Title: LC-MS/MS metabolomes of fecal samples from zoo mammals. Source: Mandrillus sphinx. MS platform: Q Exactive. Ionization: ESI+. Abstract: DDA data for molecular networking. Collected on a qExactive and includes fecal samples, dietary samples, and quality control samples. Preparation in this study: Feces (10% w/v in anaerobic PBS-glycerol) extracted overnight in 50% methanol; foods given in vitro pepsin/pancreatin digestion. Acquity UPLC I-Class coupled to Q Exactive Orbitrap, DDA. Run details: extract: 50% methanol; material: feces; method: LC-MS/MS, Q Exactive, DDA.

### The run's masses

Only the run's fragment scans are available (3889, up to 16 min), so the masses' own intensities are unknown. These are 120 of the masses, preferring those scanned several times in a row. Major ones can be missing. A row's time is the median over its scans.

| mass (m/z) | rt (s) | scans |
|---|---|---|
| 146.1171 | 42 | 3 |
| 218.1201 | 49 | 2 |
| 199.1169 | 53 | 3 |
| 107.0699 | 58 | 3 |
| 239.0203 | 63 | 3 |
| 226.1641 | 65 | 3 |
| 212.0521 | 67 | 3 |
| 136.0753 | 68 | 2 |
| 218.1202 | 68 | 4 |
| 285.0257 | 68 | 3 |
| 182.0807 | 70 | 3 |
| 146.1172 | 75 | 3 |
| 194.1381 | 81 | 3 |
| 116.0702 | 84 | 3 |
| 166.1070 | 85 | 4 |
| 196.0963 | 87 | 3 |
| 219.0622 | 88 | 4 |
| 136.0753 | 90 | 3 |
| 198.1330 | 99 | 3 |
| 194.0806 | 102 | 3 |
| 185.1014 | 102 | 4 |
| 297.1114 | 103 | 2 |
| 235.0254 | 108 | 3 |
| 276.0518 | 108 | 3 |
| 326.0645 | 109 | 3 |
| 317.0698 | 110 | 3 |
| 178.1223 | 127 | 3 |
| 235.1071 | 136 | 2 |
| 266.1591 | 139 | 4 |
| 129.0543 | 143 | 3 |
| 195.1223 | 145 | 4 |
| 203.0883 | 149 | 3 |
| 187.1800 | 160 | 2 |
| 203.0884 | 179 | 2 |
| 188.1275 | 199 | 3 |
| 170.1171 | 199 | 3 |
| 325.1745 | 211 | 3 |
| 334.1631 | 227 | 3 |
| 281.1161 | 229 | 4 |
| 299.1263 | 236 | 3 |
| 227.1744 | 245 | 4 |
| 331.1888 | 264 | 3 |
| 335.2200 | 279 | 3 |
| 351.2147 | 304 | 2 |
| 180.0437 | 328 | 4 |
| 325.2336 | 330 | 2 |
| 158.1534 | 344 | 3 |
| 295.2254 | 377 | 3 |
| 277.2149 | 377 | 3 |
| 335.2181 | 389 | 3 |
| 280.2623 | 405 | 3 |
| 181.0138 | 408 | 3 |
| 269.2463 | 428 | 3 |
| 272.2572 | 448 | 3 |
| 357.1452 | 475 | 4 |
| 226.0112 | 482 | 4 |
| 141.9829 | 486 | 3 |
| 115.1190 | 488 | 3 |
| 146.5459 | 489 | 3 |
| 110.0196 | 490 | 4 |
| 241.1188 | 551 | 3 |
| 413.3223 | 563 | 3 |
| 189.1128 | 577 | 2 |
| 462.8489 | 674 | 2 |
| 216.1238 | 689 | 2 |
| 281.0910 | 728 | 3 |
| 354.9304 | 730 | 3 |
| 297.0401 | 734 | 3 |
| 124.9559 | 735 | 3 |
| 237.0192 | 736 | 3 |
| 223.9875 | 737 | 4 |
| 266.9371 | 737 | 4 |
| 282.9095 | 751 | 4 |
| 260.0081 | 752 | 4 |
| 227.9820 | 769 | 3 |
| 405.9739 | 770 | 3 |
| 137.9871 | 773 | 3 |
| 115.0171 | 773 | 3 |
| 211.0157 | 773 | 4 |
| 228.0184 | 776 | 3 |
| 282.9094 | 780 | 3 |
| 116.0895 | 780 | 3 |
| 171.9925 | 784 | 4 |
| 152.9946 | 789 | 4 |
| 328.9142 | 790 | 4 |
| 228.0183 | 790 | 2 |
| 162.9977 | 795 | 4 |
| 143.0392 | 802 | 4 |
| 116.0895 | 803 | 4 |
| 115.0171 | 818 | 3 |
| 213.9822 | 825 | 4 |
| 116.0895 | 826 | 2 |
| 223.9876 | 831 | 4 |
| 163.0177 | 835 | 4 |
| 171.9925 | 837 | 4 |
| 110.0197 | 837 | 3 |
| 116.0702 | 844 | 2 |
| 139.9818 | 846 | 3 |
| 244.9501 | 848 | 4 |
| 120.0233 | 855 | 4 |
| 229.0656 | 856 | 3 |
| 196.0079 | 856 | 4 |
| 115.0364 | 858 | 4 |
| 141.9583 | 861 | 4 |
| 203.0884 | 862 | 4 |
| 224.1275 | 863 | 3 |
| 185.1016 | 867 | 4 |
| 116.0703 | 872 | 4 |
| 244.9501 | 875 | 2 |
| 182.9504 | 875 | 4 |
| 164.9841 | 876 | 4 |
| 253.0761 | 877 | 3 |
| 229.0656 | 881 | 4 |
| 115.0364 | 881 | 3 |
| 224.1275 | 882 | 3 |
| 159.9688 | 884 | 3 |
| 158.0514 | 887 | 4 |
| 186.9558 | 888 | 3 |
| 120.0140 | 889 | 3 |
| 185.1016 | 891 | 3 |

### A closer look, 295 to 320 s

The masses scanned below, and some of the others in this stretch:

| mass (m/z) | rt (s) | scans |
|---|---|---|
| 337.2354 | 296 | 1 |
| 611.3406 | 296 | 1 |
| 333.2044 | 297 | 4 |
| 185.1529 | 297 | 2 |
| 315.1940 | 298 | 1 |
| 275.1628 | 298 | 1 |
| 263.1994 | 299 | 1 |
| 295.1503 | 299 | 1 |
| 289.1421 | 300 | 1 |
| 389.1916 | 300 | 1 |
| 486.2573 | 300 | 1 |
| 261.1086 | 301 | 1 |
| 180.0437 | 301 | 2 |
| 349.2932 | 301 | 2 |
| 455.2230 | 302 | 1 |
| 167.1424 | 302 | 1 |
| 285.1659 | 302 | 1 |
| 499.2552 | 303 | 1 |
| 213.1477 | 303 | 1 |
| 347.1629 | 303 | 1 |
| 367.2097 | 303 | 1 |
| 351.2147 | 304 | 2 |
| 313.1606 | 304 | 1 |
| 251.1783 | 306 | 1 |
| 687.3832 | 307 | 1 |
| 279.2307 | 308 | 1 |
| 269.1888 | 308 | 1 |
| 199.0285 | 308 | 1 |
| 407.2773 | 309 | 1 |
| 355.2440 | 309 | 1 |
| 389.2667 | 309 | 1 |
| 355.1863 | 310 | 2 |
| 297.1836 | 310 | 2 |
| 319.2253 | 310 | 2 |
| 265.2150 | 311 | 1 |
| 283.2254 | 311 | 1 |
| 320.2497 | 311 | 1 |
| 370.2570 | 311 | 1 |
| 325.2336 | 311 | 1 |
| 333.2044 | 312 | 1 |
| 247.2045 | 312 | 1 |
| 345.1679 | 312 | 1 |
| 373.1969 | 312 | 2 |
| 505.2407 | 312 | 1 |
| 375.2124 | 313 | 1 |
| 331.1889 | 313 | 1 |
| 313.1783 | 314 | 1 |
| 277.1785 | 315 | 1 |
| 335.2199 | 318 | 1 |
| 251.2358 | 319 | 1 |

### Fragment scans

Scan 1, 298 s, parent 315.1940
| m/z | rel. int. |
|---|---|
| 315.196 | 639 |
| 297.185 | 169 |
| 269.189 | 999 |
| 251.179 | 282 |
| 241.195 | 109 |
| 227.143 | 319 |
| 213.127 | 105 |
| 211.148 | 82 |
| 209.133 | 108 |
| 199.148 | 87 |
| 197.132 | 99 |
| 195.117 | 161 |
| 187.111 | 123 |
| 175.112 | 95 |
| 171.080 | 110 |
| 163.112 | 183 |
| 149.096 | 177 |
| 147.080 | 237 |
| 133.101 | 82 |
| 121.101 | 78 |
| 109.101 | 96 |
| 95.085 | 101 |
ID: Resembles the [M+H-H2O]+ spectrum of 7-hydroxy-1,4a-dimethyl-9-oxo-7-propan-2-yl-2,3,4,4b,5,6,10,10a-octahydrophenanthrene-1-carboxylic acid (CC(C)C1(O)C=C2C(=O)CC3C(C)(C(=O)O)CCCC3(C)C2CC1, m/z 317.2111); the precursor differs by -H2. 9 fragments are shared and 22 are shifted. Ion formula C20H27O3+. The link is tentative.
Peak formulas, by exact mass:
m/z 315.196 precursor
m/z 297.185 C20H25O2+
m/z 269.189 C19H25O+
m/z 251.179 C19H23+
m/z 241.195 C18H25+
m/z 227.143 C16H19O+
m/z 213.127 C15H17O+
m/z 211.148 C16H19+
m/z 209.133 C16H17+
m/z 199.148 C15H19+
m/z 197.132 C15H17+
m/z 195.117 C15H15+
m/z 187.111 C13H15O+
m/z 175.112 C12H15O+
m/z 163.112 C11H15O+
m/z 149.096 C10H13O+
m/z 147.080 C10H11O+
m/z 133.101 C10H13+
m/z 121.101 C9H13+
m/z 109.101 C8H13+
m/z 95.085 C7H11+

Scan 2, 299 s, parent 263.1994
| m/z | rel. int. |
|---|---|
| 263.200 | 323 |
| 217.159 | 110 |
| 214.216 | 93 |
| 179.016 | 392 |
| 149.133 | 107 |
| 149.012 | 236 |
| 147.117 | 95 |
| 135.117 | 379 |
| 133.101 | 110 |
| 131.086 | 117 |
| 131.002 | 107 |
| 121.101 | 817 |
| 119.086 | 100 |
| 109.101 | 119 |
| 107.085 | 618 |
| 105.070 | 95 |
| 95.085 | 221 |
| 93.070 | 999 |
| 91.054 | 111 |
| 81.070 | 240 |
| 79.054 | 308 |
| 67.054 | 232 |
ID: Tentatively the lipid FA 17:3;O (C17H28O3, [M+H-H2O]+).
Peak formulas, by exact mass:
m/z 263.200 precursor
m/z 217.159 C15H21O+
m/z 149.133 C11H17+
m/z 147.117 C11H15+
m/z 135.117 C10H15+
m/z 133.101 C10H13+
m/z 131.086 C10H11+
m/z 121.101 C9H13+
m/z 119.086 C9H11+
m/z 109.101 C8H13+
m/z 107.085 C8H11+
m/z 105.070 C8H9+
m/z 95.085 C7H11+
m/z 93.070 C7H9+
m/z 91.054 C7H7+
m/z 81.070 C6H9+
m/z 79.054 C6H7+
m/z 67.054 C5H7+

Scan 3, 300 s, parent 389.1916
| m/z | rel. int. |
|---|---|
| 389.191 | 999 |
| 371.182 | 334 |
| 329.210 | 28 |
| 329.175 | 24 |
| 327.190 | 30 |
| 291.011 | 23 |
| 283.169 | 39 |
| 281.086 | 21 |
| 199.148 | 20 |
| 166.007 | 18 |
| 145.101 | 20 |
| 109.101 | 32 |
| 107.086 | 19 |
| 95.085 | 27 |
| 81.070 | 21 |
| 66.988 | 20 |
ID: Likely formula C20H30O6 ([M+Na]+, ion C20H30NaO6+). Likely class: Prenol lipids.
Peak formulas, by exact mass:
m/z 389.191 precursor
m/z 371.182 C20H28NaO5+
m/z 329.175 C20H25O4+
m/z 283.169 C19H23O2+
m/z 199.148 C15H19+
m/z 145.101 C11H13+
m/z 109.101 C8H13+
m/z 107.086 C8H11+
m/z 95.085 C7H11+
m/z 81.070 C6H9+
Candidates for C20H30O6 [M+Na]+, with the chance of each:
7% Zythiostromic acid C, C=CC1C(=C)CCC2C1(O)C(O)CC1(O)C2(C)CCC(O)C1(C)C(=O)O
6% C=C1C2CCC3C45COC(O)(C(O)C4C(C)(C)CCC5O)C3(C1O)C2O
5% CC1C(=O)C23CC1CCC2(O)C1(C)CCCC(C)(C(=O)O)C1C(O)C3O
4% CC12CCC(O)C(C)(C(=O)O)C1C(C(=O)O)C13CC(CO)C(CCC21)C3
78% none of these

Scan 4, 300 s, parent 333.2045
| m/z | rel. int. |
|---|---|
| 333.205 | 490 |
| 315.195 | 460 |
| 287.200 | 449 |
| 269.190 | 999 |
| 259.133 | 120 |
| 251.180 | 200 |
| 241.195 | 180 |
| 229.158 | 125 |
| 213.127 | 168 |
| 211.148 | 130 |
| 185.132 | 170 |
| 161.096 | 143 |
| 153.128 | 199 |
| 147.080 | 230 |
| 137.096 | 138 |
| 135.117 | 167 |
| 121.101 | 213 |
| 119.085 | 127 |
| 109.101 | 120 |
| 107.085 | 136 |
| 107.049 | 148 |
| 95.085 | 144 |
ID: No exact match. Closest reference: 12,15-dihydroxy-7-methyl-8-oxabicyclo[11.3.0]hexadeca-2,10-dien-9-one, CC1CCCC=CC2CC(O)CC2C(O)C=CC(=O)O1 ([M+H-H2O]+ 263.1642), shifted by +70.0419 (+C4H6O). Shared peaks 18, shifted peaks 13. That gives C20H29O4+. The scaffold is a hypothesis.
Peak formulas, by exact mass:
m/z 333.205 precursor
m/z 315.195 C20H27O3+
m/z 287.200 C19H27O2+
m/z 269.190 C19H25O+
m/z 259.133 C16H19O3+
m/z 229.158 C16H21O+
m/z 213.127 C15H17O+
m/z 185.132 C14H17+
m/z 161.096 C11H13O+
m/z 153.128 C10H17O+
m/z 147.080 C10H11O+
m/z 137.096 C9H13O+
m/z 135.117 C10H15+
m/z 121.101 C9H13+
m/z 119.085 C9H11+
m/z 109.101 C8H13+
m/z 107.085 C8H11+
m/z 107.049 C7H7O+
m/z 95.085 C7H11+

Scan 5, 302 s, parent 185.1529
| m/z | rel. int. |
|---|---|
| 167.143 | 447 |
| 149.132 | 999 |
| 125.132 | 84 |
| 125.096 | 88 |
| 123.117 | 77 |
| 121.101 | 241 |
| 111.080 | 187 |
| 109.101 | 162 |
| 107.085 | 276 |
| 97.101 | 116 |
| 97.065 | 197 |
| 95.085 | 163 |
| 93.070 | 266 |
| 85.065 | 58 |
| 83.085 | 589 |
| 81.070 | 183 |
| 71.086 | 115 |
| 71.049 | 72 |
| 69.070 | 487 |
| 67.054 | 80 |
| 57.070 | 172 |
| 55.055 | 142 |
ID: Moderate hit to delta-Undecalactone, CCCCCCC1CCCC(=O)O1; C11H20O2 as [M+H]+. The formula is firmer than the structure. Ambiguous: gamma-Undecalactone (CCCCCCCC1CCC(=O)O1) fits too. Belongs to Lactones.
Peak formulas, by exact mass:
m/z 167.143 C11H19O+
m/z 149.132 C11H17+
m/z 125.096 C8H13O+
m/z 123.117 C9H15+
m/z 121.101 C9H13+
m/z 111.080 C7H11O+
m/z 109.101 C8H13+
m/z 107.085 C8H11+
m/z 97.065 C6H9O+
m/z 95.085 C7H11+
m/z 93.070 C7H9+
m/z 83.085 C6H11+
m/z 81.070 C6H9+

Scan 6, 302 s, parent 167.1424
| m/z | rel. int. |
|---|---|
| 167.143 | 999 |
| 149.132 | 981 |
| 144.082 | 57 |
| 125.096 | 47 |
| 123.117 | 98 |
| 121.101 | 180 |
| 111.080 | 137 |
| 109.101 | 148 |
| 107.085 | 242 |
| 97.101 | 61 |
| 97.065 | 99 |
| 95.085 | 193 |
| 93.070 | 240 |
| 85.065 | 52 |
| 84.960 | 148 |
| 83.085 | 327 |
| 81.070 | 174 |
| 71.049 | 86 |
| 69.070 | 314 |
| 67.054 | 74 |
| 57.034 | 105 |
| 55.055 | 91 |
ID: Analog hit: 12-Hydroxy lauric acid | O=C(O)CCCCCCCCCCCO | [M+H-2H2O]+ | delta -14.0157 | -CH2. 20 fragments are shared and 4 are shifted. That gives C11H19O+. The link is tentative.
Peak formulas, by exact mass:
m/z 167.143 precursor
m/z 149.132 C11H17+
m/z 125.096 C8H13O+
m/z 123.117 C9H15+
m/z 121.101 C9H13+
m/z 111.080 C7H11O+
m/z 109.101 C8H13+
m/z 107.085 C8H11+
m/z 97.101 C7H13+
m/z 97.065 C6H9O+
m/z 95.085 C7H11+
m/z 93.070 C7H9+
m/z 85.065 C5H9O+
m/z 83.085 C6H11+
m/z 81.070 C6H9+
m/z 71.049 C4H7O+
m/z 69.070 C5H9+
m/z 67.054 C5H7+
m/z 57.034 C3H5O+
m/z 55.055 C4H7+

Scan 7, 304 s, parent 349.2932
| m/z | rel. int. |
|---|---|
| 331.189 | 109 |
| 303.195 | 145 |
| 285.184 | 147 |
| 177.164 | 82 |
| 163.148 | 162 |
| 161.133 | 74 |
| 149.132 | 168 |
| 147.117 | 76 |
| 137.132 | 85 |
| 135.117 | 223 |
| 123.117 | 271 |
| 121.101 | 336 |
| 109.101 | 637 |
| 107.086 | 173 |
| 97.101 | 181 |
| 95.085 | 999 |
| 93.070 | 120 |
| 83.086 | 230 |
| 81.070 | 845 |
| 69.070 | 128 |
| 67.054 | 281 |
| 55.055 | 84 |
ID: Best ion formula, uncertain: C19H41O5+. The call may need more than this one scan.
Peak formulas, by exact mass:
m/z 177.164 C13H21+
m/z 163.148 C12H19+
m/z 161.133 C12H17+
m/z 149.132 C11H17+
m/z 147.117 C11H15+
m/z 137.132 C10H17+
m/z 135.117 C10H15+
m/z 123.117 C9H15+
m/z 121.101 C9H13+
m/z 109.101 C8H13+
m/z 107.086 C8H11+
m/z 97.101 C7H13+
m/z 95.085 C7H11+
m/z 93.070 C7H9+
m/z 83.086 C6H11+
m/z 81.070 C6H9+
m/z 69.070 C5H9+
m/z 67.054 C5H7+
m/z 55.055 C4H7+
Candidates for C19H40O5 [M+H]+, with the chance of each:
23% 2-[2-[2-(2-undecoxyethoxy)ethoxy]ethoxy]ethanol, CCCCCCCCCCCOCCOCCOCCOCCO
77% none of these

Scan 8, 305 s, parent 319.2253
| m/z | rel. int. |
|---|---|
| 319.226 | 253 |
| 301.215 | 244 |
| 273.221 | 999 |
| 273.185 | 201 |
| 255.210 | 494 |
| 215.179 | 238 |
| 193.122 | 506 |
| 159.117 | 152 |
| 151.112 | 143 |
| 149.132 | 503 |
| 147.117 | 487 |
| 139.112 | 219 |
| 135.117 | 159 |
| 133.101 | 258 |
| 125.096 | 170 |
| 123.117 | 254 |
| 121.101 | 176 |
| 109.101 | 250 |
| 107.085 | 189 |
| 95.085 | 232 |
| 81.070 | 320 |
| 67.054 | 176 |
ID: Ion formula C20H31O3+; adduct and structure open. Likely class: Prenol lipids.
Peak formulas, by exact mass:
m/z 319.226 precursor
m/z 301.215 C20H29O2+
m/z 273.221 C19H29O+
m/z 273.185 C18H25O2+
m/z 255.210 C19H27+
m/z 215.179 C16H23+
m/z 193.122 C12H17O2+
m/z 159.117 C12H15+
m/z 151.112 C10H15O+
m/z 149.132 C11H17+
m/z 147.117 C11H15+
m/z 139.112 C9H15O+
m/z 135.117 C10H15+
m/z 133.101 C10H13+
m/z 125.096 C8H13O+
m/z 123.117 C9H15+
m/z 121.101 C9H13+
m/z 109.101 C8H13+
m/z 107.085 C8H11+
m/z 95.085 C7H11+
m/z 81.070 C6H9+
m/z 67.054 C5H7+

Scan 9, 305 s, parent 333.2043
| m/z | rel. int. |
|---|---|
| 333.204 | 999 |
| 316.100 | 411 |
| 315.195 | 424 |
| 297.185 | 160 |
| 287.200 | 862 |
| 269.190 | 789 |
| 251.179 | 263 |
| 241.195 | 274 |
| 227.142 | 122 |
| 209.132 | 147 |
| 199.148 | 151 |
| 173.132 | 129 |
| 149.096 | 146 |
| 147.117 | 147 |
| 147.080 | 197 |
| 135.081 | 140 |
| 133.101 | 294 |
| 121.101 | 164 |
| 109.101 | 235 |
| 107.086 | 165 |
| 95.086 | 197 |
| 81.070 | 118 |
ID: Ion formula C20H29O4+; adduct and structure open.
Peak formulas, by exact mass:
m/z 333.204 precursor
m/z 315.195 C20H27O3+
m/z 297.185 C20H25O2+
m/z 287.200 C19H27O2+
m/z 269.190 C19H25O+
m/z 251.179 C19H23+
m/z 241.195 C18H25+
m/z 227.142 C16H19O+
m/z 199.148 C15H19+
m/z 173.132 C13H17+
m/z 149.096 C10H13O+
m/z 147.117 C11H15+
m/z 147.080 C10H11O+
m/z 135.081 C9H11O+
m/z 133.101 C10H13+
m/z 121.101 C9H13+
m/z 109.101 C8H13+
m/z 107.086 C8H11+
m/z 95.086 C7H11+
m/z 81.070 C6H9+

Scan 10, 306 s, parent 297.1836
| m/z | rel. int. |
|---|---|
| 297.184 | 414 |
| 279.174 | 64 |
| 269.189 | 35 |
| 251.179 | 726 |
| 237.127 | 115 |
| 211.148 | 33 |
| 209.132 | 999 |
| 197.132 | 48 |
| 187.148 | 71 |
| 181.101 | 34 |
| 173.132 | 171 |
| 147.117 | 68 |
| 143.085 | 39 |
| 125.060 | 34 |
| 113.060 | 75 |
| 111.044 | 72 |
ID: Ion formula C20H25O2+; adduct and structure open.
Peak formulas, by exact mass:
m/z 297.184 precursor
m/z 279.174 C20H23O+
m/z 251.179 C19H23+
m/z 237.127 C17H17O+
m/z 209.132 C16H17+
m/z 197.132 C15H17+
m/z 187.148 C14H19+
m/z 173.132 C13H17+
m/z 147.117 C11H15+
m/z 113.060 C6H9O2+
m/z 111.044 C6H7O2+

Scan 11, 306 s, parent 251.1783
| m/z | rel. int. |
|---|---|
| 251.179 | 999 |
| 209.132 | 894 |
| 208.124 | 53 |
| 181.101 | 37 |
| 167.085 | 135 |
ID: Ion formula C19H23+; adduct and structure open.
Peak formulas, by exact mass:
m/z 251.179 precursor
m/z 209.132 C16H17+
m/z 181.101 C14H13+
m/z 167.085 C13H11+

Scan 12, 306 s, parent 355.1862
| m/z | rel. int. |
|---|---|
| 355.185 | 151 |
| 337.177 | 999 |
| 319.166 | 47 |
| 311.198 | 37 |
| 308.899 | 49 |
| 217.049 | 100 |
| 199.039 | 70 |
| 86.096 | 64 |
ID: Likely formula C20H28O4 ([M+Na]+, ion C20H28NaO4+).
Peak formulas, by exact mass:
m/z 355.185 precursor
m/z 337.177 C20H26NaO3+

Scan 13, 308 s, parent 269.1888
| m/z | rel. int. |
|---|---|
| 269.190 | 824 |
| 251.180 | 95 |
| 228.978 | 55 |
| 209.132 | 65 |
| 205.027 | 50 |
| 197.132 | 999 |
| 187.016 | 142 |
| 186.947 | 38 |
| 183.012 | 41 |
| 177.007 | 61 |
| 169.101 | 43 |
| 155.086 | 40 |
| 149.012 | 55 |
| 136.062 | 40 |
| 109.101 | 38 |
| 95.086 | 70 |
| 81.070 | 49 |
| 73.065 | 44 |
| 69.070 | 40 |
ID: Best ion formula, uncertain: C19H25O+. May be an in-source fragment.
Peak formulas, by exact mass:
m/z 269.190 precursor
m/z 251.180 C19H23+
m/z 209.132 C16H17+
m/z 197.132 C15H17+
m/z 169.101 C13H13+
m/z 95.086 C7H11+
m/z 81.070 C6H9+
m/z 73.065 C4H9O+

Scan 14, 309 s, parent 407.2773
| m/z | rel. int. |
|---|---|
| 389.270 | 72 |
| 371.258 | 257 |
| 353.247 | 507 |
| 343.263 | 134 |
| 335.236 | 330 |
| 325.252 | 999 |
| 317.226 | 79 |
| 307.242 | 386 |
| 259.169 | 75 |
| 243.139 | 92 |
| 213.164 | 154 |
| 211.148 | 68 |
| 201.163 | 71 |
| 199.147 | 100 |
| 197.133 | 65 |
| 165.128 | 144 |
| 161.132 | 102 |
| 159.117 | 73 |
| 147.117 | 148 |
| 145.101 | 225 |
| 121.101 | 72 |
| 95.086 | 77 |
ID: Likely formula C24H38O5 ([M+H]+, ion C24H39O5+). Likely class: Steroids and steroid derivatives.
Peak formulas, by exact mass:
m/z 389.270 C24H37O4+
m/z 371.258 C24H35O3+
m/z 353.247 C24H33O2+
m/z 343.263 C23H35O2+
m/z 335.236 C24H31O+
m/z 325.252 C23H33O+
m/z 317.226 C24H29+
m/z 307.242 C23H31+
m/z 259.169 C17H23O2+
m/z 213.164 C16H21+
m/z 211.148 C16H19+
m/z 201.163 C15H21+
m/z 199.147 C15H19+
m/z 197.133 C15H17+
m/z 165.128 C11H17O+
m/z 161.132 C12H17+
m/z 159.117 C12H15+
m/z 147.117 C11H15+
m/z 145.101 C11H13+
m/z 121.101 C9H13+
m/z 95.086 C7H11+

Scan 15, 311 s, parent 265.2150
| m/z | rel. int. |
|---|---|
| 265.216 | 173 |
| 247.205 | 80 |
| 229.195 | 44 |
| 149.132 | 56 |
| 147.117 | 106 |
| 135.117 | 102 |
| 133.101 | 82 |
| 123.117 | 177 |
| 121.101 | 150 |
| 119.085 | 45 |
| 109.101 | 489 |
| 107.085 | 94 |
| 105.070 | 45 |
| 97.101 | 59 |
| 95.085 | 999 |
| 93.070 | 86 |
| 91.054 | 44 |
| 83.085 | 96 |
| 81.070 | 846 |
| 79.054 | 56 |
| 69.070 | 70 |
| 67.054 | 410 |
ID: Ion formula C17H29O2+; adduct and structure open. Likely class: Fatty Acyls.
Peak formulas, by exact mass:
m/z 265.216 precursor
m/z 247.205 C17H27O+
m/z 229.195 C17H25+
m/z 149.132 C11H17+
m/z 147.117 C11H15+
m/z 135.117 C10H15+
m/z 133.101 C10H13+
m/z 123.117 C9H15+
m/z 121.101 C9H13+
m/z 119.085 C9H11+
m/z 109.101 C8H13+
m/z 107.085 C8H11+
m/z 105.070 C8H9+
m/z 97.101 C7H13+
m/z 95.085 C7H11+
m/z 93.070 C7H9+
m/z 91.054 C7H7+
m/z 83.085 C6H11+
m/z 81.070 C6H9+
m/z 79.054 C6H7+
m/z 69.070 C5H9+
m/z 67.054 C5H7+

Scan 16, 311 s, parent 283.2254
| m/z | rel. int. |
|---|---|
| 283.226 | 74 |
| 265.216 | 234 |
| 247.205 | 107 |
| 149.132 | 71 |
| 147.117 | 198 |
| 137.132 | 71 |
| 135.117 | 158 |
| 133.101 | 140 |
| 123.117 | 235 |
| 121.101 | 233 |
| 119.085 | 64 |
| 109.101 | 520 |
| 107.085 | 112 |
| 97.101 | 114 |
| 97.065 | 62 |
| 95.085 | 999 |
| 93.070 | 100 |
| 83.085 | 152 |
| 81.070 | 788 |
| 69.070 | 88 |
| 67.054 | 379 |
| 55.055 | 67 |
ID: Ion formula C17H31O3+; adduct and structure open.
Peak formulas, by exact mass:
m/z 283.226 precursor
m/z 265.216 C17H29O2+
m/z 247.205 C17H27O+
m/z 149.132 C11H17+
m/z 147.117 C11H15+
m/z 137.132 C10H17+
m/z 135.117 C10H15+
m/z 133.101 C10H13+
m/z 123.117 C9H15+
m/z 121.101 C9H13+
m/z 119.085 C9H11+
m/z 109.101 C8H13+
m/z 107.085 C8H11+
m/z 97.101 C7H13+
m/z 97.065 C6H9O+
m/z 95.085 C7H11+
m/z 93.070 C7H9+
m/z 83.085 C6H11+
m/z 81.070 C6H9+
m/z 69.070 C5H9+
m/z 67.054 C5H7+
m/z 55.055 C4H7+

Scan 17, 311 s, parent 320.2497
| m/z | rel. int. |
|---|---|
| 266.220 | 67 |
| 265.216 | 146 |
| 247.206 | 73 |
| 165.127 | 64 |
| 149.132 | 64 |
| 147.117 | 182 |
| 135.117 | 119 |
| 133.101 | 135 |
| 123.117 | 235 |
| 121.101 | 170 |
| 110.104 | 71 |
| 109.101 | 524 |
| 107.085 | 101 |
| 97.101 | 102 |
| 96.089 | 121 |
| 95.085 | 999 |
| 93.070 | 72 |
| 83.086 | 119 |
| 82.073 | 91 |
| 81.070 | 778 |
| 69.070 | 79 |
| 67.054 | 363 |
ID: By mass alone: 109.101 C8H13+, 107.085 C8H11+, 97.101 C7H13+, 95.085 C7H11+, 93.070 C7H9+, 83.086 C6H11+, 81.070 C6H9+, 69.070 C5H9+, 67.054 C5H7+.

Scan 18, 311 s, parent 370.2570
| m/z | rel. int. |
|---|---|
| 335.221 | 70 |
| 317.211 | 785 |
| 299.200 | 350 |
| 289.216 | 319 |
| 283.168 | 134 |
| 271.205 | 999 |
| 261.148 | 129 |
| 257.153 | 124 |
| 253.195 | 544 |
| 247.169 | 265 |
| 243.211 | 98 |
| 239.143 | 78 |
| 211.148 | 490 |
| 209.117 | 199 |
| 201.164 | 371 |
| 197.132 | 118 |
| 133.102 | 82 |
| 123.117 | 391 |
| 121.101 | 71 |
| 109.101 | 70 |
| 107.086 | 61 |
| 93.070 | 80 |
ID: Likely formula C20H32O5 ([M+NH4]+, ion C20H36NO5+).
Peak formulas, by exact mass:
m/z 335.221 C20H31O4+
m/z 317.211 C20H29O3+
m/z 299.200 C20H27O2+
m/z 289.216 C19H29O2+
m/z 271.205 C19H27O+
m/z 257.153 C17H21O2+
m/z 253.195 C19H25+
m/z 243.211 C18H27+
m/z 239.143 C17H19O+
m/z 209.117 C12H17O3+
m/z 201.164 C15H21+
m/z 197.132 C15H17+
m/z 133.102 C10H13+
m/z 123.117 C9H15+
m/z 121.101 C9H13+
m/z 109.101 C8H13+
m/z 107.086 C8H11+
m/z 93.070 C7H9+

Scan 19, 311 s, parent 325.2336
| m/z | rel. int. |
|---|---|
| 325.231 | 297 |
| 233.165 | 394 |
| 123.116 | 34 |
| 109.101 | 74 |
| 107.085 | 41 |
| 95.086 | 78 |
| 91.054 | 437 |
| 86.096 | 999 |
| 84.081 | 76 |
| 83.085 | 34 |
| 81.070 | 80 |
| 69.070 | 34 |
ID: By mass alone: 109.101 C8H13+, 95.086 C7H11+, 91.054 C7H7+, 86.096 C5H12N+, 84.081 C5H10N+, 81.070 C6H9+. Commonly read as 91.054 (benzyl or tropylium), 86.096 (leucine or isoleucine immonium), though other structures fit.

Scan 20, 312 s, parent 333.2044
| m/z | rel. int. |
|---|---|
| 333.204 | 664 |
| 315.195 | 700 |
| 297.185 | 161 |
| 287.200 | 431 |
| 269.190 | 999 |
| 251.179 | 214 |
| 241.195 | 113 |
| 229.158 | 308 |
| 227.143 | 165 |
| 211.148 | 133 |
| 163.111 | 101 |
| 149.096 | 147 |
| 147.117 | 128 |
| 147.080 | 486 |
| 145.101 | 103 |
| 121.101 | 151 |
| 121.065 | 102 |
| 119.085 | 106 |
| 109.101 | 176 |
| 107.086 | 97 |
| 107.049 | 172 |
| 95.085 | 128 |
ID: Ion formula C20H29O4+; adduct and structure open.
Peak formulas, by exact mass:
m/z 333.204 precursor
m/z 315.195 C20H27O3+
m/z 297.185 C20H25O2+
m/z 287.200 C19H27O2+
m/z 269.190 C19H25O+
m/z 251.179 C19H23+
m/z 241.195 C18H25+
m/z 229.158 C16H21O+
m/z 227.143 C16H19O+
m/z 211.148 C16H19+
m/z 163.111 C11H15O+
m/z 149.096 C10H13O+
m/z 147.117 C11H15+
m/z 147.080 C10H11O+
m/z 145.101 C11H13+
m/z 121.101 C9H13+
m/z 121.065 C8H9O+
m/z 119.085 C9H11+
m/z 109.101 C8H13+
m/z 107.086 C8H11+
m/z 107.049 C7H7O+
m/z 95.085 C7H11+

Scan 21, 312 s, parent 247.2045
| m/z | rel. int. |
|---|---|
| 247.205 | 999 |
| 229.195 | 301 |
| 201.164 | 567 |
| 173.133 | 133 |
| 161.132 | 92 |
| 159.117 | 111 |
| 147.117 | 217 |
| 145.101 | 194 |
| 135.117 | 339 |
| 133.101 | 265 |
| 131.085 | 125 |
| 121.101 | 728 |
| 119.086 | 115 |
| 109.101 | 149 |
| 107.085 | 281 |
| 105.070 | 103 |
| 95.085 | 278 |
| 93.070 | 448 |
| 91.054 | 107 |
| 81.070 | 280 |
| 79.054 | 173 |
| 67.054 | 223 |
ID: Ion formula C17H27O+; adduct and structure open.
Peak formulas, by exact mass:
m/z 247.205 precursor
m/z 229.195 C17H25+
m/z 201.164 C15H21+
m/z 173.133 C13H17+
m/z 161.132 C12H17+
m/z 159.117 C12H15+
m/z 147.117 C11H15+
m/z 145.101 C11H13+
m/z 135.117 C10H15+
m/z 133.101 C10H13+
m/z 131.085 C10H11+
m/z 121.101 C9H13+
m/z 119.086 C9H11+
m/z 109.101 C8H13+
m/z 107.085 C8H11+
m/z 105.070 C8H9+
m/z 95.085 C7H11+
m/z 93.070 C7H9+
m/z 91.054 C7H7+
m/z 81.070 C6H9+
m/z 79.054 C6H7+
m/z 67.054 C5H7+

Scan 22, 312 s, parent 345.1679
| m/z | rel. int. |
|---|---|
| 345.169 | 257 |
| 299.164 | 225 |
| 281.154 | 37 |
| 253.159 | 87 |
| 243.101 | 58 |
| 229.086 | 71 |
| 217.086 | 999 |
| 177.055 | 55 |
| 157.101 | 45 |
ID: Ion formula C20H25O5+; adduct and structure open. Likely class: Prenol lipids.
Peak formulas, by exact mass:
m/z 345.169 precursor
m/z 299.164 C19H23O3+
m/z 253.159 C18H21O+
m/z 243.101 C15H15O3+
m/z 229.086 C14H13O3+
m/z 217.086 C13H13O3+
m/z 177.055 C10H9O3+
m/z 157.101 C12H13+

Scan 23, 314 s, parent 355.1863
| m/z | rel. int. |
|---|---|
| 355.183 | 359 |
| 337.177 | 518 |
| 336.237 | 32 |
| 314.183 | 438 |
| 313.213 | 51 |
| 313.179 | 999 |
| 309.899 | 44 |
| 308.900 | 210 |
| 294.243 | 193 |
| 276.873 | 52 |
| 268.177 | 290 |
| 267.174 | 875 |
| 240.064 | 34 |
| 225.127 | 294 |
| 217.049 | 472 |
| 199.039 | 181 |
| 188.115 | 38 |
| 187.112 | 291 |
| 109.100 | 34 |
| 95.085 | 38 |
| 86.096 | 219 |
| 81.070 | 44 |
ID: Losses from the precursor: H2O to 337.177. By mass alone: 86.096 C5H12N+. Commonly read as 86.096 (leucine or isoleucine immonium), though other structures fit.

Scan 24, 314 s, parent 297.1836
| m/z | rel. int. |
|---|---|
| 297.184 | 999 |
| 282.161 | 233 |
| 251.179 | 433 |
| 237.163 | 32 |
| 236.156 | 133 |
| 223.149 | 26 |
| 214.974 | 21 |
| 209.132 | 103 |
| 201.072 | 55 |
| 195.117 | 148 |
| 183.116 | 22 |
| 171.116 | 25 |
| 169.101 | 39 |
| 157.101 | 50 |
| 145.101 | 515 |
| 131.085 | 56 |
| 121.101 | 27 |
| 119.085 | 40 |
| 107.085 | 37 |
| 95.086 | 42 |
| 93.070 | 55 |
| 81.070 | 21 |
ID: Ion formula C20H25O2+; adduct and structure open. Likely class: Prenol lipids.
Peak formulas, by exact mass:
m/z 297.184 precursor
m/z 282.161 C19H22O2+•
m/z 251.179 C19H23+
m/z 237.163 C18H21+
m/z 236.156 C18H20+•
m/z 223.149 C17H19+
m/z 209.132 C16H17+
m/z 195.117 C15H15+
m/z 183.116 C14H15+
m/z 171.116 C13H15+
m/z 169.101 C13H13+
m/z 157.101 C12H13+
m/z 145.101 C11H13+
m/z 131.085 C10H11+
m/z 121.101 C9H13+
m/z 119.085 C9H11+
m/z 107.085 C8H11+
m/z 95.086 C7H11+
m/z 93.070 C7H9+
m/z 81.070 C6H9+

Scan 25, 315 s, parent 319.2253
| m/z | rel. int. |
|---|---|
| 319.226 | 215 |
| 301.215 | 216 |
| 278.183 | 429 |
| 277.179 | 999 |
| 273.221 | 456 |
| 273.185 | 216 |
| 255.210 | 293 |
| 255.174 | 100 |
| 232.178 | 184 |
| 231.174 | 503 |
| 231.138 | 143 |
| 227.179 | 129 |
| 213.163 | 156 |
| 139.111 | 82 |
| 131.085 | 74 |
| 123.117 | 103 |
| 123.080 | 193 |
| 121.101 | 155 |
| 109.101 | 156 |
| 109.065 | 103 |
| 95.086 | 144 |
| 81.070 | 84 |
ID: Ion formula C20H31O3+; adduct and structure open.
Peak formulas, by exact mass:
m/z 319.226 precursor
m/z 301.215 C20H29O2+
m/z 277.179 C17H25O3+
m/z 273.221 C19H29O+
m/z 273.185 C18H25O2+
m/z 255.210 C19H27+
m/z 255.174 C18H23O+
m/z 231.174 C16H23O+
m/z 231.138 C15H19O2+
m/z 227.179 C17H23+
m/z 213.163 C16H21+
m/z 139.111 C9H15O+
m/z 131.085 C10H11+
m/z 123.117 C9H15+
m/z 123.080 C8H11O+
m/z 121.101 C9H13+
m/z 109.101 C8H13+
m/z 109.065 C7H9O+
m/z 95.086 C7H11+
m/z 81.070 C6H9+

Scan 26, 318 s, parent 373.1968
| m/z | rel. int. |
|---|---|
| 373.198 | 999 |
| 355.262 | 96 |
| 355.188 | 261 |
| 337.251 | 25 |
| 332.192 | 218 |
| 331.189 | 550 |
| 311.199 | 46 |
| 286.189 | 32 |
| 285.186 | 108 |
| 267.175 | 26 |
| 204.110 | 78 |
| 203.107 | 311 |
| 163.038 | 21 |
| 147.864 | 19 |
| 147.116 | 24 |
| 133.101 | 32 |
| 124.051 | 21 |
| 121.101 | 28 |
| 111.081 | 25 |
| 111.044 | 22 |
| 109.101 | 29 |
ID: Likely formula C20H30O5 ([M+Na]+, ion C20H30NaO5+).
Peak formulas, by exact mass:
m/z 373.198 precursor
m/z 355.188 C20H28NaO4+
m/z 331.189 C20H27O4+
m/z 311.199 C19H28NaO2+
m/z 267.175 C19H23O+
m/z 203.107 C13H15O2+
m/z 147.116 C11H15+
m/z 133.101 C10H13+
m/z 121.101 C9H13+
m/z 111.081 C7H11O+
m/z 109.101 C8H13+

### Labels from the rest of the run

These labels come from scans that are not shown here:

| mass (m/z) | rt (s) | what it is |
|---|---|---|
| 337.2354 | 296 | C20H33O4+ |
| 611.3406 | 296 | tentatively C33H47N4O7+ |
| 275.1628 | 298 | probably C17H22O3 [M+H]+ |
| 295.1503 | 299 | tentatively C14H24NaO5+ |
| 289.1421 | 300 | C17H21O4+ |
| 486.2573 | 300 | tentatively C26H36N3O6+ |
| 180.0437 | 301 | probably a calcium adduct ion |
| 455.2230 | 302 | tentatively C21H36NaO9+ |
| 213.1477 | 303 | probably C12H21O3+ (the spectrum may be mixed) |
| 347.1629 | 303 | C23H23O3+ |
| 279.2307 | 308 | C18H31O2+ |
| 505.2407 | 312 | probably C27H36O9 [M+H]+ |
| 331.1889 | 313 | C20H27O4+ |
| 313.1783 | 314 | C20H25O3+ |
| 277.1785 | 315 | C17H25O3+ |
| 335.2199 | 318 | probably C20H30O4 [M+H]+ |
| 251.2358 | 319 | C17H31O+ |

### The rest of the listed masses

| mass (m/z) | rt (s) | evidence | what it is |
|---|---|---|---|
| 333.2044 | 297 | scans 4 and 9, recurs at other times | C20H29O4+ (perhaps background, or a peak's tail) |
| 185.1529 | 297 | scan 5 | tentatively delta-Undecalactone or an isomer, C11H20O2 [M+H]+ |
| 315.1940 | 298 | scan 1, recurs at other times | C20H27O3+ (perhaps background, or a peak's tail) |
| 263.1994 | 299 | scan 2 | tentatively FA 17:3;O, C17H28O3 [M+H-H2O]+ |
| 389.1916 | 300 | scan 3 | probably C20H30O6 [M+Na]+ |
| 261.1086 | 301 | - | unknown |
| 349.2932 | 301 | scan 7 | tentatively C19H41O5+ |
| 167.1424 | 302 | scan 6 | C11H19O+ |
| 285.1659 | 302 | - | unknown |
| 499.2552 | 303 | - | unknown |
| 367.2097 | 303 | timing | probably [M+H]+ of the molecule that gives 389.1916 (C20H30O6) |
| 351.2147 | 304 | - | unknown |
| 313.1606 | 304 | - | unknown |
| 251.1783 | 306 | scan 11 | C19H23+ |
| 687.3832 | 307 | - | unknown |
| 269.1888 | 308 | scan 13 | tentatively C19H25O+ |
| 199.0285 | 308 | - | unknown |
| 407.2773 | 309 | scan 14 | probably C24H38O5 [M+H]+ |
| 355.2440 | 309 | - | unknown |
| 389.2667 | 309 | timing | probably [M+H-H2O]+ of the molecule that gives 407.2773 (C24H38O5) |
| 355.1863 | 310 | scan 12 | probably C20H28O4 [M+Na]+ |
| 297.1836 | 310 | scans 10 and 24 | C20H25O2+ |
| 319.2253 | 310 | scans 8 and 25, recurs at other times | C20H31O3+ (perhaps background, or a peak's tail) |
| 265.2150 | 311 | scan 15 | C17H29O2+ |
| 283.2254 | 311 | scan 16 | C17H31O3+ |
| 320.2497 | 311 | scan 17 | unknown |
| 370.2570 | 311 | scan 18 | probably C20H32O5 [M+NH4]+ |
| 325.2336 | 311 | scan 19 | unknown |
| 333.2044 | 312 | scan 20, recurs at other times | C20H29O4+ (perhaps background, or a peak's tail) |
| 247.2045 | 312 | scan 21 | C17H27O+ |
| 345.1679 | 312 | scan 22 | C20H25O5+ |
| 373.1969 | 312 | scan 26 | probably C20H30O5 [M+Na]+ |
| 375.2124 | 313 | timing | probably [M+Na]+ of the molecule that gives 370.2570 (C20H32O5) |

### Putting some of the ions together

- At 300 s, 2 masses probably come from one molecule, C20H30O6: 389.1916 [M+Na]+ and 367.2097 [M+H]+.
- At 309 s, 2 masses probably come from one molecule, C24H38O5: 407.2773 [M+H]+ and 389.2667 [M+H-H2O]+.
- At 311 s, 2 masses probably come from one molecule, C20H32O5: 370.2570 [M+NH4]+ and 375.2124 [M+Na]+.